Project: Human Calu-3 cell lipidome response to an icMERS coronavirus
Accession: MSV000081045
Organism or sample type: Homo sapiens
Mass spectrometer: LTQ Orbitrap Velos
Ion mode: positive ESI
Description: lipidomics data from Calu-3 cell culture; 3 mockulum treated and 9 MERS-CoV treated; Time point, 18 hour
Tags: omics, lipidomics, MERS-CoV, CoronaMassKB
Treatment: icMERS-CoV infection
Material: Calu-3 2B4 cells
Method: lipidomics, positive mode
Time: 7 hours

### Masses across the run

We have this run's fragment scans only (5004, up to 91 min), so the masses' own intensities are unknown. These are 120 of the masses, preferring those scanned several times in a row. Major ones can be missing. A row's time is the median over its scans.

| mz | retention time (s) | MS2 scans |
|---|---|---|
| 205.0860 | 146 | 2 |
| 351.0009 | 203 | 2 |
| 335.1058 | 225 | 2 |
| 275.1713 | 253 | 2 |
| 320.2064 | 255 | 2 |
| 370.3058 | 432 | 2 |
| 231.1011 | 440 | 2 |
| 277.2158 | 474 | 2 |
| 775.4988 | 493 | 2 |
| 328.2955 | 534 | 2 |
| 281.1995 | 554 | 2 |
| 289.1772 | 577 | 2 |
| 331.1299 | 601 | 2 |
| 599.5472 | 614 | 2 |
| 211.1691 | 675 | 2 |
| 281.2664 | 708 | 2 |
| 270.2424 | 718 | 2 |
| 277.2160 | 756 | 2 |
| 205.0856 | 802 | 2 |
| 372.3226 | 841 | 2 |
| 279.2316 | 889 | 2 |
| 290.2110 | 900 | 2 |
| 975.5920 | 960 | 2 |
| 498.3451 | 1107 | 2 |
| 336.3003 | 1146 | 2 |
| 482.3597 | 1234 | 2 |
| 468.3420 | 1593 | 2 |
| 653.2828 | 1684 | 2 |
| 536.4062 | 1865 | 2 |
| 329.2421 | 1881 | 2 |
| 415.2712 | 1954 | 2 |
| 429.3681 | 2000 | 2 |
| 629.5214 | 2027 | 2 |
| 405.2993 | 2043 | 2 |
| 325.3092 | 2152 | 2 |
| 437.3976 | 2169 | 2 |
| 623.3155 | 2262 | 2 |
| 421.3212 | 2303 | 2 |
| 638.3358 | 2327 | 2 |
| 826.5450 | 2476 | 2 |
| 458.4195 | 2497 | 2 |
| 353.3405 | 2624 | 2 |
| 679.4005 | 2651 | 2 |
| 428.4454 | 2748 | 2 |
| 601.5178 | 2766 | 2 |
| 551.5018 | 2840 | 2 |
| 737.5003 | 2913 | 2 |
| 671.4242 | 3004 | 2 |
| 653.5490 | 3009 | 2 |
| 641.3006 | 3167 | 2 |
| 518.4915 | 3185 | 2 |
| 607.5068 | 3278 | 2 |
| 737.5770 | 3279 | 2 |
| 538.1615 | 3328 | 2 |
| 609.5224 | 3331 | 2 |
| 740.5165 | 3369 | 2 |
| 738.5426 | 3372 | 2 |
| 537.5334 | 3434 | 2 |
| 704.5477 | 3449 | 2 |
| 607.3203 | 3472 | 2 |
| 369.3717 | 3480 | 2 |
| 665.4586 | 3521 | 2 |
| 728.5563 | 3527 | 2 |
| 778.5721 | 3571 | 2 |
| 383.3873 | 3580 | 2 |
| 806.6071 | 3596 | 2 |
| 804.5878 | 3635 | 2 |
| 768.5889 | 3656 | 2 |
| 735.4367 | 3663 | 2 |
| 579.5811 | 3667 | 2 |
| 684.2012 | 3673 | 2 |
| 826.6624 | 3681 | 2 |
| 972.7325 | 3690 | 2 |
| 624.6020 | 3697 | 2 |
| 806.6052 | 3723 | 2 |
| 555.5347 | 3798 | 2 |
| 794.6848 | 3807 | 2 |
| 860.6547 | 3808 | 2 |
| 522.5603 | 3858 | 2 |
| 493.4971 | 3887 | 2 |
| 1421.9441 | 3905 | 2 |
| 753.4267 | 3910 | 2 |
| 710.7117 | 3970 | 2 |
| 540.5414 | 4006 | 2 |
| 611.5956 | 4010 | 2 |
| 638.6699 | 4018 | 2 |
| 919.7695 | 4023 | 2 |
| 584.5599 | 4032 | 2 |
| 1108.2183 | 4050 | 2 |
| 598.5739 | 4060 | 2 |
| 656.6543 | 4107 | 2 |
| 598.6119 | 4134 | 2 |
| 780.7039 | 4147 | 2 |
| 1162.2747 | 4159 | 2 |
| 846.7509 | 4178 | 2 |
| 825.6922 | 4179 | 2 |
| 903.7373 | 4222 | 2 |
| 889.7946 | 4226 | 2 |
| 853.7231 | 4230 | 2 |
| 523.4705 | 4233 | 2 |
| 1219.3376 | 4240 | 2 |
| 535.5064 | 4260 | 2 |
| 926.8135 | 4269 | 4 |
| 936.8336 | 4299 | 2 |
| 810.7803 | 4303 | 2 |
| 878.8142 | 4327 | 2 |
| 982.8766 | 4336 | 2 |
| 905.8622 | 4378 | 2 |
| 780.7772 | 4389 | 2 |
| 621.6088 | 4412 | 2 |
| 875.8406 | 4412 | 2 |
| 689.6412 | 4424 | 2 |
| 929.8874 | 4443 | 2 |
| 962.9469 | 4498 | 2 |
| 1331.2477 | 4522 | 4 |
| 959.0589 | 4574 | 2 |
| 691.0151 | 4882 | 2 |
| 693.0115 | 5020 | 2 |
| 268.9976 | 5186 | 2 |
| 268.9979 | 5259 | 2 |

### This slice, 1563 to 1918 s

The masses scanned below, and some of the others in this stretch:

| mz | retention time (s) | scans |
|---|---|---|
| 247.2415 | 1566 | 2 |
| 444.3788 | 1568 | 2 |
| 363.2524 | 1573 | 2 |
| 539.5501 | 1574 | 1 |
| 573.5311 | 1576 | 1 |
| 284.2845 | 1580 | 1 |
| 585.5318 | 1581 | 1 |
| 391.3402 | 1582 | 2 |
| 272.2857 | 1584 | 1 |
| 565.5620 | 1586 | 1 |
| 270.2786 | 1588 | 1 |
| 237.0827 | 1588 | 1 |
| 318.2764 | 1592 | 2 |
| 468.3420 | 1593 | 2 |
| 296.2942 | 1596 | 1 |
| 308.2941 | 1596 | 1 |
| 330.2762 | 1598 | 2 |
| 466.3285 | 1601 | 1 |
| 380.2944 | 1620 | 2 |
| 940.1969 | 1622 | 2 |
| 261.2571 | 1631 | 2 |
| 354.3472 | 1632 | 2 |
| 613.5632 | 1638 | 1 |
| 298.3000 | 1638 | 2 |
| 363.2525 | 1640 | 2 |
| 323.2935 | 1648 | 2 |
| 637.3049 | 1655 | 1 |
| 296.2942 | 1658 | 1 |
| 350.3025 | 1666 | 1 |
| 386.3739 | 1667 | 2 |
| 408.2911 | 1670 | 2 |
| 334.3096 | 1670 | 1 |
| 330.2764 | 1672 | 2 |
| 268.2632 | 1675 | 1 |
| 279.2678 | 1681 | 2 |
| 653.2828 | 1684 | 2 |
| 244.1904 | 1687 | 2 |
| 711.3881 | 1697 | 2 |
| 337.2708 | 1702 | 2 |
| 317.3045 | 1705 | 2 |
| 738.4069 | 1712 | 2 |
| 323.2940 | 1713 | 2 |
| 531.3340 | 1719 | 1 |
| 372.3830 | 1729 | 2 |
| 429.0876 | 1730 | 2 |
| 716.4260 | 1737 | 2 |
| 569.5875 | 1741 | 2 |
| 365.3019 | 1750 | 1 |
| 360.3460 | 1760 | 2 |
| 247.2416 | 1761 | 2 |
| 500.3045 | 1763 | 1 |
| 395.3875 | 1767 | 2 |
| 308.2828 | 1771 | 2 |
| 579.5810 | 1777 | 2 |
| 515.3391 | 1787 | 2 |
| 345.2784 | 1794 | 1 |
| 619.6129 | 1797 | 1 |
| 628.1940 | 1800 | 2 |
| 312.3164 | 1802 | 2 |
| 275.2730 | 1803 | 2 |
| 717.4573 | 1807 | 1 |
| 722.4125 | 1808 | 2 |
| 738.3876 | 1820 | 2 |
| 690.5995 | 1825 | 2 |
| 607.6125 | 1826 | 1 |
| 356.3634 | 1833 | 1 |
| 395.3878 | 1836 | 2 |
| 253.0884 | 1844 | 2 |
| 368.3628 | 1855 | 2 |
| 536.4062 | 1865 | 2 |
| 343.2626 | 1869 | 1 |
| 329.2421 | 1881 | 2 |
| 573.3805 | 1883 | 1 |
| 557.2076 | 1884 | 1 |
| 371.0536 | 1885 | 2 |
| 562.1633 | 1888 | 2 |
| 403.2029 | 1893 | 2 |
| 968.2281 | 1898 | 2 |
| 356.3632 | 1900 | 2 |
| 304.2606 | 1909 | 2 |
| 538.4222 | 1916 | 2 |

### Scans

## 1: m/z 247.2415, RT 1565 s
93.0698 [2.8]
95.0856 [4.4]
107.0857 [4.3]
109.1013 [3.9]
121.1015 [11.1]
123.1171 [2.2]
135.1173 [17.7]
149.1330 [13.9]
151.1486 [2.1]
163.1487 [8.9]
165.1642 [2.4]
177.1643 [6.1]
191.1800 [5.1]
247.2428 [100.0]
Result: The ion is C18H31+. Estimated probability 1.00.
Fragment ions: 93.0698 = C7H9+ | 95.0856 = C7H11+ | 107.0857 = C8H11+ | 109.1013 = C8H13+ | 121.1015 = C9H13+ | 123.1171 = C9H15+ | 135.1173 = C10H15+ | 149.1330 = C11H17+ loss of C7H14 | 151.1486 = C11H19+ loss of C7H12 | 163.1487 = C12H19+ loss of C6H12 | 165.1642 = C12H21+ loss of C6H10 | 177.1643 = C13H21+ loss of C5H10 | 191.1800 = C14H23+ loss of C4H8 | 247.2428 = C18H31+ precursor

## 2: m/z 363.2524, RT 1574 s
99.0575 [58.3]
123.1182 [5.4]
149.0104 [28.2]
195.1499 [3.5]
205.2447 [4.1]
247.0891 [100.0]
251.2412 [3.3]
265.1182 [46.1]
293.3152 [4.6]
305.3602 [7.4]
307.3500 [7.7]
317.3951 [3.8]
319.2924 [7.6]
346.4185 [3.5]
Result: The ion is C22H35O4+. This scan alone may not settle the call. Some main peaks are unassigned, so the spectrum may be mixed.

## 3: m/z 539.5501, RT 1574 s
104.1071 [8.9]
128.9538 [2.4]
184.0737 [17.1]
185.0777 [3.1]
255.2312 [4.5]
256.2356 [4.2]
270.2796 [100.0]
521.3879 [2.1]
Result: Tentative composition C34H71N2O2+. Estimated probability 0.73.
Fragment ions: 104.1071 = C5H14NO+ | 255.2312 = C16H31O2+ | 270.2796 = C17H36NO+

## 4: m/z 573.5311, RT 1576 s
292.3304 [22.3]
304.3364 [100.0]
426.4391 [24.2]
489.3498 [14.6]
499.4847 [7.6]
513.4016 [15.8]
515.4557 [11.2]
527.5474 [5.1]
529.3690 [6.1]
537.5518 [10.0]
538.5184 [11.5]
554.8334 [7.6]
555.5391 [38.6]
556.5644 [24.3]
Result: The ion is C35H70N2NaO2+. This ion alone may not settle the call. Some main peaks are unassigned, so the spectrum may be mixed.

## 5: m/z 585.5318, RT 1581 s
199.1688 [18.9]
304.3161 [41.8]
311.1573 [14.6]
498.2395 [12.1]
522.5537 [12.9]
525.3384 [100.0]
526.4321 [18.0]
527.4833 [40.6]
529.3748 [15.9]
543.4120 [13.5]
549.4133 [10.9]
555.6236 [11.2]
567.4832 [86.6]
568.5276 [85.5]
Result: Tentative composition C36H70N2NaO2+. This ion alone may not settle the call. Some main peaks are unassigned, so the spectrum may be mixed.

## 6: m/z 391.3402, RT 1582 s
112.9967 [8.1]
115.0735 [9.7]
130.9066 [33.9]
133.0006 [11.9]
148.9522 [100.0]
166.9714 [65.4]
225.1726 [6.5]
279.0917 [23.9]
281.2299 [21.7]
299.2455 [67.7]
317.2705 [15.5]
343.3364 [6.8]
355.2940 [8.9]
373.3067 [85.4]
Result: The ion is C22H47O5+. This scan alone may not settle the call. Some main peaks are unassigned, so the spectrum may be mixed.

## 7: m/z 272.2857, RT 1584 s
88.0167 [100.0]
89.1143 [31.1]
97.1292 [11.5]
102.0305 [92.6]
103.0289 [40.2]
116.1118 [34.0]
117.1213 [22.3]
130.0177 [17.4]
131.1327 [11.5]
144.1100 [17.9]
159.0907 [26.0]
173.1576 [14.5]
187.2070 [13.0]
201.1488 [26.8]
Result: Unknown.

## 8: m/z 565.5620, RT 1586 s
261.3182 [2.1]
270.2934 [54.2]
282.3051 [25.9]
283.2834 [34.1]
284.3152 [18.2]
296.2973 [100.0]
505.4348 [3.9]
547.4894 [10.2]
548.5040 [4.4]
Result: Tentative composition C36H73N2O2+. This scan alone may not settle the call.

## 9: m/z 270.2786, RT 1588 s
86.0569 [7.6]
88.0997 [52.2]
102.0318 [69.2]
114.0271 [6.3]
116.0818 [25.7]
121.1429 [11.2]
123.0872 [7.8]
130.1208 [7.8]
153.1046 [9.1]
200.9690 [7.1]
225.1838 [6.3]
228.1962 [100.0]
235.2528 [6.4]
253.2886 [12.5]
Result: Tentative composition C17H36NO+. Some main peaks are unassigned, so the spectrum may be mixed.

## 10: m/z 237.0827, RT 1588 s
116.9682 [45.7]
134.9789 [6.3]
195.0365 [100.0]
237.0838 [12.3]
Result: Reads as inorganic or metal-containing ion. Estimated probability 0.93.

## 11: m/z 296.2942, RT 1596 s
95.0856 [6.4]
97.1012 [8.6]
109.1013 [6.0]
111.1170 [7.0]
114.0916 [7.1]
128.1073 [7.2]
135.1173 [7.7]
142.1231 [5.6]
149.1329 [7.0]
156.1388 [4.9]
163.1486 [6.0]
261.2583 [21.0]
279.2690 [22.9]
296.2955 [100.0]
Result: The ion is C19H38NO+. Estimated probability 1.00.
Fragment ions: 95.0856 = C7H11+ | 97.1012 = C7H13+ | 109.1013 = C8H13+ | 111.1170 = C8H15+ | 114.0916 = C6H12NO+ | 128.1073 = C7H14NO+ | 135.1173 = C10H15+ | 142.1231 = C8H16NO+ | 149.1329 = C11H17+ | 156.1388 = C9H18NO+ | 261.2583 = C19H33+ loss of H2O + NH3 | 279.2690 = C19H35O+ loss of NH3 | 296.2955 = C19H38NO+ precursor

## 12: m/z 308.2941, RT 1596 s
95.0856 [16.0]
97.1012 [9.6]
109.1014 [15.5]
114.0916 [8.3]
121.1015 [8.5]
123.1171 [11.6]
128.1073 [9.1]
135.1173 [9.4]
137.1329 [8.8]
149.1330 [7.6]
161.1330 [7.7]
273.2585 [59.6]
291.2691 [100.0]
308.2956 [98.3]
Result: The ion is C20H38NO+. Estimated probability 0.99.
Fragment ions: 95.0856 = C7H11+ | 97.1012 = C7H13+ | 109.1014 = C8H13+ | 114.0916 = C6H12NO+ | 121.1015 = C9H13+ | 123.1171 = C9H15+ | 128.1073 = C7H14NO+ | 135.1173 = C10H15+ | 137.1329 = C10H17+ | 149.1330 = C11H17+ | 161.1330 = C12H17+ | 273.2585 = C20H33+ loss of H2O + NH3 | 291.2691 = C20H35O+ loss of NH3 | 308.2956 = C20H38NO+ precursor

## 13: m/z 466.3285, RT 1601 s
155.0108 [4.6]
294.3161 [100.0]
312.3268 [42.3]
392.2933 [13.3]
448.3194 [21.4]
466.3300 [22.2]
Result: C23H49NO6P+; most likely C23H48NO6P as [M+H]+. No structure assigned. Estimated probability 0.98. Likely class: Glycerophospholipids.
Fragment ions: 155.0108 = C3H8O5P+ | 294.3161 = C20H40N+ | 312.3268 = C20H42NO+ | 392.2933 = C20H43NO4P+ loss of C3H6O2 | 448.3194 = C23H47NO5P+ loss of H2O | 466.3300 = C23H49NO6P+ precursor

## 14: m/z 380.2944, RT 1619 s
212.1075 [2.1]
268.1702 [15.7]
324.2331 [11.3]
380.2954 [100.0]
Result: C26H38NO+; most likely C26H37NO as [M+H]+. No structure assigned. Estimated probability 0.92.
Fragment ions: 212.1075 = C14H14NO+ | 268.1702 = C18H22NO+ | 324.2331 = C22H30NO+ loss of C4H8 | 380.2954 = C26H38NO+ precursor
Chance of each structure for C26H37NO [M+H]+: 2-phenyl-N-(2,4,6-tritert-butylphenyl)acetamide, CC(C)(C)c1cc(C(C)(C)C)c(NC(=O)Cc2ccccc2)c(C(C)(C)C)c1 (0.22) | Cc1ccc(C(=O)Nc2c(C(C)(C)C)cc(C(C)(C)C)cc2C(C)(C)C)cc1 (in silico) (0.04) | other (0.74)

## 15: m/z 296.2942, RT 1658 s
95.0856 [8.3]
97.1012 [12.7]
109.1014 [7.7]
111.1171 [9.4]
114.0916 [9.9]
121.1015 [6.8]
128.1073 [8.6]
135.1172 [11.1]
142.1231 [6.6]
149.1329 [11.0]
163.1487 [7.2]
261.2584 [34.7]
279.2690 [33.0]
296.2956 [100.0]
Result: The ion is C19H38NO+. Estimated probability 0.99.
Fragment ions: 95.0856 = C7H11+ | 97.1012 = C7H13+ | 109.1014 = C8H13+ | 111.1171 = C8H15+ | 114.0916 = C6H12NO+ | 121.1015 = C9H13+ | 128.1073 = C7H14NO+ | 135.1172 = C10H15+ | 142.1231 = C8H16NO+ | 149.1329 = C11H17+ | 261.2584 = C19H33+ loss of H2O + NH3 | 279.2690 = C19H35O+ loss of NH3 | 296.2956 = C19H38NO+ precursor

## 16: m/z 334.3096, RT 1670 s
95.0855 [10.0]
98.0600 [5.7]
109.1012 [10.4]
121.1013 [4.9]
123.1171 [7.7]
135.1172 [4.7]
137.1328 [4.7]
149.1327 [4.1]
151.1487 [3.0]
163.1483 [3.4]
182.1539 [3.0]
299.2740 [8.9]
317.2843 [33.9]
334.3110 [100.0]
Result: The ion is C22H40NO+. Estimated probability 1.00.
Fragment ions: 95.0855 = C7H11+ | 98.0600 = C5H8NO+ | 109.1012 = C8H13+ | 121.1013 = C9H13+ | 123.1171 = C9H15+ | 135.1172 = C10H15+ | 137.1328 = C10H17+ | 149.1327 = C11H17+ | 151.1487 = C11H19+ | 163.1483 = C12H19+ | 182.1539 = C11H20NO+ | 299.2740 = C22H35+ loss of H2O + NH3 | 317.2843 = C22H37O+ loss of NH3 | 334.3110 = C22H40NO+ precursor

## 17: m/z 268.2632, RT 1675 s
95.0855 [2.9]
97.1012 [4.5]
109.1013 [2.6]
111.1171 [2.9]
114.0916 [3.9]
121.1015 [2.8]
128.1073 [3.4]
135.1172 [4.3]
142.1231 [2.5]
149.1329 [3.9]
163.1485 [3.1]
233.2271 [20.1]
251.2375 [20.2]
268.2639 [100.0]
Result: The ion is C17H34NO+. Estimated probability 0.98.
Fragment ions: 95.0855 = C7H11+ | 97.1012 = C7H13+ | 109.1013 = C8H13+ | 111.1171 = C8H15+ | 114.0916 = C6H12NO+ | 121.1015 = C9H13+ | 128.1073 = C7H14NO+ | 135.1172 = C10H15+ | 142.1231 = C8H16NO+ | 233.2271 = C17H29+ loss of H2O + NH3 | 251.2375 = C17H31O+ loss of NH3 | 268.2639 = C17H34NO+ precursor

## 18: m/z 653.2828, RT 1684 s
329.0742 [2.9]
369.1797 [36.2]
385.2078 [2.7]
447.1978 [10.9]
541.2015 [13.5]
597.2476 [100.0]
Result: Formula C36H39F3N2O6 ([M+H]+), rings plus double bonds: 17. No structure assigned.
Fragment ions: 541.2015 = C34H28F3O3+ | 597.2476 = C34H36F3O6+ loss of C2H4N2

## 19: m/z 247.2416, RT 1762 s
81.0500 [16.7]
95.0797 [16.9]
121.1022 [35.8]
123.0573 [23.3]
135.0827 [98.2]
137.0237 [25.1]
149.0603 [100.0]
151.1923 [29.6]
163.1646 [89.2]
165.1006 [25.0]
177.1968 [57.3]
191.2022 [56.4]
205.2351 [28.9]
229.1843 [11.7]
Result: The ion is C18H31+. This scan alone may not settle the call. Some main peaks are unassigned, so the spectrum may be mixed.

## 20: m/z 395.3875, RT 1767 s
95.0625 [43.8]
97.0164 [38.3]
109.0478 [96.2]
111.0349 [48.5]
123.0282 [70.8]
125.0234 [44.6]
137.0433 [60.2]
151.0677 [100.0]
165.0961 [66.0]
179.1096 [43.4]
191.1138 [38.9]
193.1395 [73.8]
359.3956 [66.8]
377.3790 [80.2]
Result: Tentative composition C26H51O2+. Some main peaks are unassigned, so the spectrum may be mixed.

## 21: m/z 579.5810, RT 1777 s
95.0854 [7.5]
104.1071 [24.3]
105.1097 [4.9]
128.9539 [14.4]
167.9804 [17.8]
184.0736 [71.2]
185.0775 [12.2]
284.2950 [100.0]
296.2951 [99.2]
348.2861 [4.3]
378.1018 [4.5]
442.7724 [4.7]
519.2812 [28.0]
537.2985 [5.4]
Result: By mass alone: 104.1071 C5H14NO+, 95.0854 C7H11+.

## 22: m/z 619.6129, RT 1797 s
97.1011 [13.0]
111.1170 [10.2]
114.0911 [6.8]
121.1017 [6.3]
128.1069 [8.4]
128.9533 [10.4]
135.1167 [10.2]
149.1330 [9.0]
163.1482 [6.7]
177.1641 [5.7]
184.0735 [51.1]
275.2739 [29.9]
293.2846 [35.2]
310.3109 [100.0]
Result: The ion at 310.3109 would be the monomer if this is a proton-bound dimer. By mass alone: 163.1482 C12H19+, 149.1330 C11H17+, 135.1167 C10H15+, 121.1017 C9H13+, 111.1170 C8H15+, 97.1011 C7H13+.

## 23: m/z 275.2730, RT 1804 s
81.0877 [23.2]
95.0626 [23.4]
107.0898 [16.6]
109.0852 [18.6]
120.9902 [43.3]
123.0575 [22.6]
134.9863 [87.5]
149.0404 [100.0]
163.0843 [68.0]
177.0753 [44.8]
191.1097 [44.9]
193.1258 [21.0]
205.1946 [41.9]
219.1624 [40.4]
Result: The ion is C20H35+. This scan alone may not settle the call. Some main peaks are unassigned, so the spectrum may be mixed.

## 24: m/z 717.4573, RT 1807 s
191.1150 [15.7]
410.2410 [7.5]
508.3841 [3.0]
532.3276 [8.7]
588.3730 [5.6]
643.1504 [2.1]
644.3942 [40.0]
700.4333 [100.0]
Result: [M+NH4]+ of C42H57N3O6, probably Antioxidant TH-1790, Cc1cc(C(C)(C)C)c(O)c(C)c1Cn1c(=O)n(Cc2c(C)cc(C(C)(C)C)c(O)c2C)c(=O)n(Cc2c(C)cc(C(C)(C)C)c(O)c2C)c1=O. This scan alone may not settle the call. Estimated probability 0.76.
Fragment ions: 191.1150 = C6H15N4O3+ | 644.3942 = C40H54NO6+ loss of C2H7N3 | 700.4333 = C42H58N3O6+ loss of NH3
Chance of each structure for C42H57N3O6 [M+NH4]+: Antioxidant TH-1790, Cc1cc(C(C)(C)C)c(O)c(C)c1Cn1c(=O)n(Cc2c(C)cc(C(C)(C)C)c(O)c2C)c(=O)n(Cc2c(C)cc(C(C)(C)C)c(O)c2C)c1=O (0.76) | other (0.24)

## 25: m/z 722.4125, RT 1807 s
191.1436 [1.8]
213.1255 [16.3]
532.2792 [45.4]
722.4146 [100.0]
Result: Elutes with scan 24, and the two masses fit one molecule, C42H57N3O6, as [M+NH4]+ there and [M+Na]+ here. Tentatively Antioxidant TH-1790, Cc1cc(C(C)(C)C)c(O)c(C)c1Cn1c(=O)n(Cc2c(C)cc(C(C)(C)C)c(O)c2C)c(=O)n(Cc2c(C)cc(C(C)(C)C)c(O)c2C)c1=O (C42H57N3O6, [M+Na]+). Estimated probability 0.57. Likely class: Benzene and substituted derivatives.
Fragment ions: 213.1255 = C13H18NaO+ | 722.4146 = C42H57N3NaO6+ precursor
Chance of each structure for C42H57N3O6 [M+Na]+: Antioxidant TH-1790, Cc1cc(C(C)(C)C)c(O)c(C)c1Cn1c(=O)n(Cc2c(C)cc(C(C)(C)C)c(O)c2C)c(=O)n(Cc2c(C)cc(C(C)(C)C)c(O)c2C)c1=O (0.57) | CCc1cc(Cn2c(=O)n(Cc3cc(CC)c(O)c(C(C)(C)C)c3)c(=O)n(Cc3cc(CC)c(O)c(C(C)(C)C)c3)c2=O)cc(C(C)(C)C)c1O (0.04) | CC(C)c1cc(Cn2c(=O)n(Cc3cc(C(C)C)c(O)c(C(C)C)c3)c(=O)n(Cc3cc(C(C)C)c(O)c(C(C)C)c3)c2=O)cc(C(C)C)c1O (0.04) | other (0.35)

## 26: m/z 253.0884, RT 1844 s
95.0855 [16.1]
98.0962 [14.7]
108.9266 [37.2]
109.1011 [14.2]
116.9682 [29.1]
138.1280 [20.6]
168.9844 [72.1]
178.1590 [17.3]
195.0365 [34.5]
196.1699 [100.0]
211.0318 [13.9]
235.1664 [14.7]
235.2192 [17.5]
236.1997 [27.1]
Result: By mass alone: 109.1011 C8H13+, 95.0855 C7H11+.

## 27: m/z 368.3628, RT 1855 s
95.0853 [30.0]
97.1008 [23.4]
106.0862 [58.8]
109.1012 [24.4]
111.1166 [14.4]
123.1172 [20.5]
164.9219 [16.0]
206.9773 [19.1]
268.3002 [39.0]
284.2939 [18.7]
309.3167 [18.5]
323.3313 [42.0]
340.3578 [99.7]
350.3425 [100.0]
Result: By mass alone: 123.1172 C9H15+, 111.1166 C8H15+, 109.1012 C8H13+, 106.0862 C4H12NO2+, 97.1008 C7H13+, 95.0853 C7H11+.

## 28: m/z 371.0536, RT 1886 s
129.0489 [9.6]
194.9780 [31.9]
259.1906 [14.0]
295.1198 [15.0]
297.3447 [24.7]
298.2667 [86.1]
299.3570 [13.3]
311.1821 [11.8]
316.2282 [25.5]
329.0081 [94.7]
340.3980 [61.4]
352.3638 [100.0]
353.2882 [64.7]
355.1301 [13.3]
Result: Reads as metal adduct ion. This scan alone may not settle the call. Estimated probability 0.76.

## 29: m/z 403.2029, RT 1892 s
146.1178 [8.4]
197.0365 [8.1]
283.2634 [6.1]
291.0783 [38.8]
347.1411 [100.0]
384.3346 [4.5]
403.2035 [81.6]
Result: Tentative composition C23H32O4P+. Estimated probability 0.60.
Fragment ions: 197.0365 = C9H10O3P+ | 291.0783 = C15H16O4P+ | 347.1411 = C19H24O4P+ loss of C4H8 | 403.2035 = C23H32O4P+ precursor
Chance of each structure for C23H31O4P [M+H]+: Cc1cc2c(c(C(C)(C)C)c1)OP(=O)(O)Oc1c(cc(C)cc1C(C)(C)C)C2 (0.26) | other (0.74)

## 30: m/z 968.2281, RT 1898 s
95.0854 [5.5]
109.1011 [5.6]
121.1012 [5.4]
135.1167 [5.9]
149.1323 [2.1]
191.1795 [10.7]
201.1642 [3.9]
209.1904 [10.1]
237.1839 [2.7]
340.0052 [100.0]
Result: By mass alone: 135.1167 C10H15+, 121.1012 C9H13+, 109.1011 C8H13+, 95.0854 C7H11+.

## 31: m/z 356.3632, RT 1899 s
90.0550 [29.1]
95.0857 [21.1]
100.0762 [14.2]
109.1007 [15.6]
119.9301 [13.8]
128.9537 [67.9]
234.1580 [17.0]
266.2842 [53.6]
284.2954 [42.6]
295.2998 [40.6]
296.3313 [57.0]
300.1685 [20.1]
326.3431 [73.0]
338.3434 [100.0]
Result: By mass alone: 109.1007 C8H13+, 100.0762 C5H10NO+, 95.0857 C7H11+, 90.0550 C3H8NO2+.

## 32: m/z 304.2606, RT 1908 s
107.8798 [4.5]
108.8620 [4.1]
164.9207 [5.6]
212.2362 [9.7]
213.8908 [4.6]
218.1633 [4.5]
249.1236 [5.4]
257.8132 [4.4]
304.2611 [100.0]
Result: Tentative composition C18H35NNaO+. This ion alone may not settle the call.

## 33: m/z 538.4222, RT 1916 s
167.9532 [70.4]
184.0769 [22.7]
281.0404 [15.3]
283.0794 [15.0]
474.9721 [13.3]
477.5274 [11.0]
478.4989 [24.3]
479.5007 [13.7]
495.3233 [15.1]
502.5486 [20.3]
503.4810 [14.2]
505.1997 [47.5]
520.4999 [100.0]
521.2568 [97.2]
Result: Tentative composition C28H61NO6P+.

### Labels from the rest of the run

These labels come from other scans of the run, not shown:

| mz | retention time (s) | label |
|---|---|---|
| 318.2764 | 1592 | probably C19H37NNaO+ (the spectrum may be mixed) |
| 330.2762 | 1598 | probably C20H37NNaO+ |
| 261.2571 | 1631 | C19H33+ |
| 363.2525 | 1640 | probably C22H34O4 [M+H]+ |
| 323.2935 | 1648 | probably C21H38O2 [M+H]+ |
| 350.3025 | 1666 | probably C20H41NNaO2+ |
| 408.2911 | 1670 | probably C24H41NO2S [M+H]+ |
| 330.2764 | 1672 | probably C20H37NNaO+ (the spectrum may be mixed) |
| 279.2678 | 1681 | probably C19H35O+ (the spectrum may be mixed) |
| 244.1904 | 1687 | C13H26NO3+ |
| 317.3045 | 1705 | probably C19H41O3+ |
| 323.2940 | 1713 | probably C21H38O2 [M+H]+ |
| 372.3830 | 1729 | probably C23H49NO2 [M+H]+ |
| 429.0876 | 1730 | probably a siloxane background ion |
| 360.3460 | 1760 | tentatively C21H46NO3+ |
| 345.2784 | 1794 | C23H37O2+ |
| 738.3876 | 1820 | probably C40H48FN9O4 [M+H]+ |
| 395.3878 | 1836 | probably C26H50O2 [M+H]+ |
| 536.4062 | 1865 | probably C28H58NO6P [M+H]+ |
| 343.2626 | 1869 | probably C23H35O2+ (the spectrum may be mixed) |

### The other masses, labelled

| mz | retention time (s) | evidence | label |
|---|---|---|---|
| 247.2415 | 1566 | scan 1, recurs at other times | C18H31+ (perhaps background, or a peak's tail) |
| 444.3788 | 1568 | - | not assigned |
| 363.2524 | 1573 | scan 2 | probably C22H35O4+ (the spectrum may be mixed) |
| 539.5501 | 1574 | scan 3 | tentatively C34H71N2O2+ |
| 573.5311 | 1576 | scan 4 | probably C35H70N2NaO2+ (the spectrum may be mixed) |
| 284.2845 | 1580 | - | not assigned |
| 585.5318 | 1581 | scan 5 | tentatively C36H70N2NaO2+ (the spectrum may be mixed) |
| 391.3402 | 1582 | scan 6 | probably C22H47O5+ (the spectrum may be mixed) |
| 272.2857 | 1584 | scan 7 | not assigned |
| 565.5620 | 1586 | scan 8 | tentatively C36H73N2O2+ |
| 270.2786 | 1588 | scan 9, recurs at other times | tentatively C17H36NO+ (the spectrum may be mixed) (perhaps background, or a peak's tail) |
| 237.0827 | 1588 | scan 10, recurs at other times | probably an inorganic or metal-containing ion (perhaps background, or a peak's tail) |
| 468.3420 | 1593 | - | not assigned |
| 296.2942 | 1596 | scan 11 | C19H38NO+ |
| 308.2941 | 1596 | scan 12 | C20H38NO+ |
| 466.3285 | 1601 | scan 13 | probably C23H48NO6P [M+H]+ |
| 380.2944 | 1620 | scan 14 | probably C26H37NO [M+H]+ |
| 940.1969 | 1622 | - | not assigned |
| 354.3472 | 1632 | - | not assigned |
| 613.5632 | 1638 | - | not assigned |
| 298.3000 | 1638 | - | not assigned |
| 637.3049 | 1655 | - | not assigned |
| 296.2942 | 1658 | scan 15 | C19H38NO+ |
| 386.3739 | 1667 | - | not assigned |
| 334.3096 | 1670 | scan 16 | C22H40NO+ |
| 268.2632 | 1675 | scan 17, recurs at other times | C17H34NO+ (perhaps background, or a peak's tail) |
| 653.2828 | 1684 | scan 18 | probably C36H39F3N2O6 [M+H]+ |
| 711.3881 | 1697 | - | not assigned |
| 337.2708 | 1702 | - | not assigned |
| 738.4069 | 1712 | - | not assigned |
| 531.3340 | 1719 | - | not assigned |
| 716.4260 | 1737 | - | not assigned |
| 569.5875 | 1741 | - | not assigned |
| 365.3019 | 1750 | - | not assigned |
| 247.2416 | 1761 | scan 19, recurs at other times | probably C18H31+ (the spectrum may be mixed) (perhaps background, or a peak's tail) |
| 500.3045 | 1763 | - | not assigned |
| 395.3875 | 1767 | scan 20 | tentatively C26H51O2+ (the spectrum may be mixed) |
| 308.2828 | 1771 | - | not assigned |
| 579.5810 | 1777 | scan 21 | not assigned |
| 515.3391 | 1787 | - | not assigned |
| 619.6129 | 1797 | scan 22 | not assigned |
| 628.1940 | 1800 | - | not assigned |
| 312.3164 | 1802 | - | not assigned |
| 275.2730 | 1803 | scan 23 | probably C20H35+ (the spectrum may be mixed) |
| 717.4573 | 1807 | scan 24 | likely Antioxidant TH-1790, C42H57N3O6 [M+NH4]+, usually a lab contaminant |
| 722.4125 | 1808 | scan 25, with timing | probably [M+Na]+ of the molecule that gives 717.4573 (likely Antioxidant TH-1790), usually a lab contaminant |
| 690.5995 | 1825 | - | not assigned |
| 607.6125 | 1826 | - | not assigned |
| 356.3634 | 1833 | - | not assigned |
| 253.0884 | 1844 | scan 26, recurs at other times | not assigned (perhaps background, or a peak's tail) |
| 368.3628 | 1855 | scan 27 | not assigned |
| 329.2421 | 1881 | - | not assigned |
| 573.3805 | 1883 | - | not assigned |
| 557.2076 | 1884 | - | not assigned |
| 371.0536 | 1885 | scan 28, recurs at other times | probably a metal adduct ion (perhaps background, or a peak's tail) |
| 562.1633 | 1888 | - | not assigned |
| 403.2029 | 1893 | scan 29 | tentatively C23H32O4P+ |
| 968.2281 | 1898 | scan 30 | not assigned |
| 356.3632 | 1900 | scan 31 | not assigned |
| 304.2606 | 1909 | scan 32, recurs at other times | tentatively C18H35NNaO+ (perhaps background, or a peak's tail) |
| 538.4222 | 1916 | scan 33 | tentatively C28H61NO6P+ |

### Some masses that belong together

- At 1807 s, 2 masses probably come from one molecule, likely Antioxidant TH-1790 (C42H57N3O6), usually a lab contaminant: 717.4573 [M+NH4]+ and 722.4125 [M+Na]+.